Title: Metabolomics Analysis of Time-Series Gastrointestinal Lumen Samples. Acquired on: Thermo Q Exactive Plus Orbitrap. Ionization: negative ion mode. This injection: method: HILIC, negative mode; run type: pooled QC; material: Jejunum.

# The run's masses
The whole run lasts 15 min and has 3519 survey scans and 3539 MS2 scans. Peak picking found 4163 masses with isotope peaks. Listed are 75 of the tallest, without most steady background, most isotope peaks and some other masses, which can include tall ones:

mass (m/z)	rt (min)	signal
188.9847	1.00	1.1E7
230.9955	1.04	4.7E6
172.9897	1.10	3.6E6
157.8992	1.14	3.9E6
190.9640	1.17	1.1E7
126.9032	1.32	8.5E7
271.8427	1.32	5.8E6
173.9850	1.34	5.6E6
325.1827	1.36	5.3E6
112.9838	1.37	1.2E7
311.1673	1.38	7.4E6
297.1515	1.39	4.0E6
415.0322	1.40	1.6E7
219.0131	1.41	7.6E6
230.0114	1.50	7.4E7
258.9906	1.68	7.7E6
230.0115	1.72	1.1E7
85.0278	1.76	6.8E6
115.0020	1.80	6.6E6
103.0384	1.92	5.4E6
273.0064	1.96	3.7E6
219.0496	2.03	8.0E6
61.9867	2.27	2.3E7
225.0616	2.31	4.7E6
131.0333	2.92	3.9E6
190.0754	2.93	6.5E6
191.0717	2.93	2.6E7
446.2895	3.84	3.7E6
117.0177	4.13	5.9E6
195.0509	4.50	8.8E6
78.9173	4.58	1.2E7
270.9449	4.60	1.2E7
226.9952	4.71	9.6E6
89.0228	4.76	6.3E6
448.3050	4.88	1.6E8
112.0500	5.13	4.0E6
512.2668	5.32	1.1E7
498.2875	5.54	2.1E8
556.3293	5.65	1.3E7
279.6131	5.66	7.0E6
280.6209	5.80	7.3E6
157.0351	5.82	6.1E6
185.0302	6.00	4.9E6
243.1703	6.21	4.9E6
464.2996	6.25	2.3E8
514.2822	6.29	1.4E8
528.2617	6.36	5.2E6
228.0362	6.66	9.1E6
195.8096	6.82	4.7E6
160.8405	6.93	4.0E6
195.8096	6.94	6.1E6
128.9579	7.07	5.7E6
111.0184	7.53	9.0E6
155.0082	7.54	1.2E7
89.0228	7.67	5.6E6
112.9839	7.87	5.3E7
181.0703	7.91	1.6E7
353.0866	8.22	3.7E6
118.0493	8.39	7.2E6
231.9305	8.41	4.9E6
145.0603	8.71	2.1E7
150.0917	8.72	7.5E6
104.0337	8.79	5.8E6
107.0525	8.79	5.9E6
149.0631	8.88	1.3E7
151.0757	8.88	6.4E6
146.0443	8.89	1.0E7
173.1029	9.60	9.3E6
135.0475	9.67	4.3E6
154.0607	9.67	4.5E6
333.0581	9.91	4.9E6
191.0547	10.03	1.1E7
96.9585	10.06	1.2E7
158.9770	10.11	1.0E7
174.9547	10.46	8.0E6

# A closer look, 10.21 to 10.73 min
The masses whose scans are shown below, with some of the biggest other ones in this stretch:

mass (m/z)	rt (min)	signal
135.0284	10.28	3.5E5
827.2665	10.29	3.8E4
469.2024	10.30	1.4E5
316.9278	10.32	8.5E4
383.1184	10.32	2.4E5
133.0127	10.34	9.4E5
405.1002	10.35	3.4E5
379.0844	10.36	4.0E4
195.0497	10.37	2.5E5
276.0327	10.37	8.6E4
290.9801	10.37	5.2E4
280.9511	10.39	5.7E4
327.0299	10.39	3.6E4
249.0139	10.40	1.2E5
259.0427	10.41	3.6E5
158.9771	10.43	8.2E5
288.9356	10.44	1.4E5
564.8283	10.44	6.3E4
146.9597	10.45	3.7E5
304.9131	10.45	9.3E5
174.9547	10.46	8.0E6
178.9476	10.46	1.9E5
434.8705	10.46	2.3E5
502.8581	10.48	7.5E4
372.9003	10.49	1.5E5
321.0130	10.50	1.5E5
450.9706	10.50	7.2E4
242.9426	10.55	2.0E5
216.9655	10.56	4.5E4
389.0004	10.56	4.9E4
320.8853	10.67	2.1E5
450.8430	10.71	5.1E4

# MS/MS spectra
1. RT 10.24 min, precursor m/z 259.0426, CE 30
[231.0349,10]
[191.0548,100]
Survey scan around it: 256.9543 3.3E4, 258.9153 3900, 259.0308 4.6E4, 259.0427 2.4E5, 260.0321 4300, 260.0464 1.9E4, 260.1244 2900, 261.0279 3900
[M-H+HCOONa]- of C7H12O6; best candidate, uncertain: Quinic acid, O=C(O)C1(O)CC(O)C(O)C(O)C1. Confidence 0.69. Likely class: Organooxygen compounds. This ion alone may not settle the call.
Peak formulas, by exact mass: 191.0548 = C7H11O6-

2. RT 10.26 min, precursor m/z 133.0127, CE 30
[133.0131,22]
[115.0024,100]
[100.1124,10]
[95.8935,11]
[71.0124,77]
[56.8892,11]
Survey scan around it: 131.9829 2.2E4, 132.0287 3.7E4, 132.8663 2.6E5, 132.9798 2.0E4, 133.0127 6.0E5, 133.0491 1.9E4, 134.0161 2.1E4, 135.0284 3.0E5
Composition C4H5O5-; not identified further. Confidence 0.92.
Peak formulas, by exact mass: 71.0124 = C3H3O2-; 115.0024 = C4H3O4-; 133.0131 = C4H5O5- precursor

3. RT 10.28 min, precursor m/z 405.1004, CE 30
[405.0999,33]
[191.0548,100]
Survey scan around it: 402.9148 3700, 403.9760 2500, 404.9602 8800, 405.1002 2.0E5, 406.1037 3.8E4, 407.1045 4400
Appears at about the same time as scan 1, and together they fit one molecule, C7H12O6, as [M-H+HCOONa]- there and [2M+Na-2H]- here. The ion is then C14H22NaO12-.
Peak formulas, by exact mass: 191.0548 = C7H11O6-; 405.0999 = C14H22NaO12- precursor

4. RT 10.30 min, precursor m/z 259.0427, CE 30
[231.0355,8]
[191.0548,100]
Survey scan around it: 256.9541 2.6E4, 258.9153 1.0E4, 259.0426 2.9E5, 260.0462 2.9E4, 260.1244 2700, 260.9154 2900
[M-H+HCOONa]- of C7H12O6; best candidate, uncertain: Quinic acid, O=C(O)C1(O)CC(O)C(O)C(O)C1. Confidence 0.69. Likely class: Organooxygen compounds. This ion alone may not settle the call.
Peak formulas, by exact mass: 191.0548 = C7H11O6-

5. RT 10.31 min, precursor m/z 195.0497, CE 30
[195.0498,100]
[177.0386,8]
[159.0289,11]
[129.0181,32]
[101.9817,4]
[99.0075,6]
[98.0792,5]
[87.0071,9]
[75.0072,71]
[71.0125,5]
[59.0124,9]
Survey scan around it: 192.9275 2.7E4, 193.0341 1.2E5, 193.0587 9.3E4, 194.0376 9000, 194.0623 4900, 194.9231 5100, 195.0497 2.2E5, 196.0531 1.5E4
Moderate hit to Gluconic acid, OC(=O)C(O)C(O)C(O)C(O)CO; C6H12O7 as [M-H]-. The formula is firmer than the structure. Compound class: Organic oxygen compounds > Organooxygen compounds.
Peak formulas, by exact mass: 59.0124 = C2H3O2-; 71.0125 = C3H3O2-; 75.0072 = C2H3O3-; 87.0071 = C3H3O3-; 99.0075 = C4H3O3-; 129.0181 = C5H5O4-; 159.0289 = C6H7O5-; 177.0386 = C6H9O6-; 195.0498 = C6H11O7- precursor

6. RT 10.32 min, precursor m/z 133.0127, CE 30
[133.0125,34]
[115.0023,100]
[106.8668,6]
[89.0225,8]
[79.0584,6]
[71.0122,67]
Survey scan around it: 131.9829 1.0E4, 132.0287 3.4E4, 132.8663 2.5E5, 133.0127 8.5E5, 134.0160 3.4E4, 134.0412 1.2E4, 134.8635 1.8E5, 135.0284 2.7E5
C4H5O5-; most likely C4H6O5 as [M-H]-. No structure assigned. Confidence 0.75.
Possible structures for C4H6O5 [M-H]- (probability): Malic acid, O=C(O)CC(O)C(=O)O 0.13; 2,3-dihydroxy-4-oxobutanoic acid, O=CC(O)C(O)C(=O)O 0.07; 2,4,4-trihydroxybut-3-enoic acid, O=C(O)C(O)C=C(O)O 0.05; 4,4-dihydroxy-3-oxobutanoic acid, O=C(O)CC(=O)C(O)O 0.03; other 0.72
Peak formulas, by exact mass: 71.0122 = C3H3O2-; 89.0225 = C3H5O3-; 115.0023 = C4H3O4-; 133.0125 = C4H5O5- precursor

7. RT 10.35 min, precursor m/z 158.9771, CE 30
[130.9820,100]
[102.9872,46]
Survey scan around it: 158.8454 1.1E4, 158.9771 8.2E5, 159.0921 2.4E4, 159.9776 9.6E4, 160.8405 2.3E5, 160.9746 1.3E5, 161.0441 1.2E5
Probably not a sample metabolite as such: magnesium adduct ion, MgC3H3O6-. Confidence 0.86.

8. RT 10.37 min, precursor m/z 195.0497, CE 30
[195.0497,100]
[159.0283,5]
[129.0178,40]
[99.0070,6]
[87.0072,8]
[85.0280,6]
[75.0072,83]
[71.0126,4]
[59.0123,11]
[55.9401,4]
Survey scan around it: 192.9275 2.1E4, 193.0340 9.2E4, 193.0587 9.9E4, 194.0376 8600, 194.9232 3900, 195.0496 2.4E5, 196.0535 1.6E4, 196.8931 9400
[M-H]- of C6H12O7. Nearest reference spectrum Gluconic acid, O=C(O)C(O)C(O)C(O)C(O)CO; the fit is partial, so an isomer is as likely. (Organic oxygen compounds > Organooxygen compounds).
Peak formulas, by exact mass: 59.0123 = C2H3O2-; 71.0126 = C3H3O2-; 75.0072 = C2H3O3-; 85.0280 = C4H5O2-; 87.0072 = C3H3O3-; 99.0070 = C4H3O3-; 129.0178 = C5H5O4-; 195.0497 = C6H11O7- precursor

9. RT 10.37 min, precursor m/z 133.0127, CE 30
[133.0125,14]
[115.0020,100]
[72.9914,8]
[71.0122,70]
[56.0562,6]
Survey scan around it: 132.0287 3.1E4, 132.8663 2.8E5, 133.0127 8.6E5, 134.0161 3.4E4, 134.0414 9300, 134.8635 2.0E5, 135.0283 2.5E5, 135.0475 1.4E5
Likely Malic acid, O=C(O)CC(O)C(=O)O or a close isomer (C4H6O5, [M-H]-). Confidence 0.82.
Possible structures for C4H6O5 [M-H]- (probability): Malic acid, O=C(O)CC(O)C(=O)O 0.42; 2,3-dihydroxy-4-oxobutanoic acid, O=CC(O)C(O)C(=O)O 0.09; 2,4,4-trihydroxybut-3-enoic acid, O=C(O)C(O)C=C(O)O 0.08; 3,4,4-trihydroxybut-2-enoic acid, O=C(O)C=C(O)C(O)O 0.04; other 0.37
Peak formulas, by exact mass: 71.0122 = C3H3O2-; 72.9914 = C2HO3-; 115.0020 = C4H3O4-; 133.0125 = C4H5O5- precursor

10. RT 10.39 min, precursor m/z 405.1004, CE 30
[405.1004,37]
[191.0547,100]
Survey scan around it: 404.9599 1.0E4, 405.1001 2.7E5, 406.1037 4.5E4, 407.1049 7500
Appears at about the same time as scan 1, and the two masses fit one molecule, C7H12O6, as [M-H+HCOONa]- there and [2M+Na-2H]- here. That would make the ion C14H22NaO12-.
Peak formulas, by exact mass: 191.0547 = C7H11O6-; 405.1004 = C14H22NaO12- precursor

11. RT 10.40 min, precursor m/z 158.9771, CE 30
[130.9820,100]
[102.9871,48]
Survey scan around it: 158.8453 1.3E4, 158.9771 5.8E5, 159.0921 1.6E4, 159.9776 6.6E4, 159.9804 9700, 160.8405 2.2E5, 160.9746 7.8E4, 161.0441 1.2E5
Probably not a sample metabolite as such: magnesium adduct ion, MgC3H3O6-. Confidence 0.86.

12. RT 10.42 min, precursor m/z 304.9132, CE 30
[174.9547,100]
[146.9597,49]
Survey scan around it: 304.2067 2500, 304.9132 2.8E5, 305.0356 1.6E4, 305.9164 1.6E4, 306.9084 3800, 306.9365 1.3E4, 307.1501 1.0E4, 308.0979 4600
Reads as inorganic or metal-containing ion. A better scan would help confirm this. Confidence 0.78.

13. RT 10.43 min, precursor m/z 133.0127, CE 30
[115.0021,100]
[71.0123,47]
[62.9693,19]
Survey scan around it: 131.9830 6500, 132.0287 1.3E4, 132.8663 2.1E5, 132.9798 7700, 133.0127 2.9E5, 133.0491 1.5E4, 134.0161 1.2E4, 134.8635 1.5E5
Best ion formula, uncertain: C4H5O5-. Confidence 0.55.
Peak formulas, by exact mass: 71.0123 = C3H3O2-; 115.0021 = C4H3O4-

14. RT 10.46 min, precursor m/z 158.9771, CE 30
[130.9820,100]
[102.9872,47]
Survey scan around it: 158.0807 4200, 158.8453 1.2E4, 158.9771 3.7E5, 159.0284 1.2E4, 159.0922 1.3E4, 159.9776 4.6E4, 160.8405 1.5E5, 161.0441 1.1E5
Probably not a sample metabolite as such: magnesium adduct ion, MgC3H3O6-. A better scan would help confirm this. Confidence 0.84.

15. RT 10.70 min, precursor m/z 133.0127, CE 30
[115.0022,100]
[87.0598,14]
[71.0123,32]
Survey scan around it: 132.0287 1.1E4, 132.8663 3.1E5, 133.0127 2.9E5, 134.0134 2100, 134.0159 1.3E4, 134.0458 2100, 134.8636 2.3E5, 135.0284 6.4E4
Composition C4H5O5-; not identified further. Confidence 1.00.
Peak formulas, by exact mass: 71.0123 = C3H3O2-; 115.0022 = C4H3O4-

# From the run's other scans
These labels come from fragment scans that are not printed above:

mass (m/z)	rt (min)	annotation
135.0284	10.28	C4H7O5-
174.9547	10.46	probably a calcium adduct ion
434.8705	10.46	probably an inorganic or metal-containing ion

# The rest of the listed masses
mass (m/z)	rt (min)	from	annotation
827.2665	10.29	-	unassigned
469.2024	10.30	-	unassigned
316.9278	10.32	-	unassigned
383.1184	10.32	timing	probably [2M-H]- of the molecule that gives 259.0427 (tentatively Quinic acid)
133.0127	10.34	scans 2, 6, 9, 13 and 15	likely Malic acid or an isomer, C4H6O5 [M-H]-
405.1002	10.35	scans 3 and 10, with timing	probably [2M+Na-2H]- of the molecule that gives 259.0427 (tentatively Quinic acid)
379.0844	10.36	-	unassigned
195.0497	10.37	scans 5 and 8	tentatively Gluconic acid or an isomer, C6H12O7 [M-H]-
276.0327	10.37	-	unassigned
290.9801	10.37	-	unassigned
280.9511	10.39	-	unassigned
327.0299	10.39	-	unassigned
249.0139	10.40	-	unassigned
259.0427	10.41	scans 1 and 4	tentatively Quinic acid, C7H12O6 [M-H+HCOONa]-
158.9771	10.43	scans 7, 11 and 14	probably a magnesium adduct ion
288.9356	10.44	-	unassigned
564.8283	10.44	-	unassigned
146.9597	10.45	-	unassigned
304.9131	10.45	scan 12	probably an inorganic or metal-containing ion
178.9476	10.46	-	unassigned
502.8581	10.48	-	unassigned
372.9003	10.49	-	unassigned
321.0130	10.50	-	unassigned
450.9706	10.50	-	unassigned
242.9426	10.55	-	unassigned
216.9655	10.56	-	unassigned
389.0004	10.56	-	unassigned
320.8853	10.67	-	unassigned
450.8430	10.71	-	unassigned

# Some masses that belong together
- At 10.41 min, 3 masses probably come from one molecule, tentatively Quinic acid (C7H12O6): 259.0427 [M-H+HCOONa]-, 383.1184 [2M-H]- and 405.1002 [2M+Na-2H]-.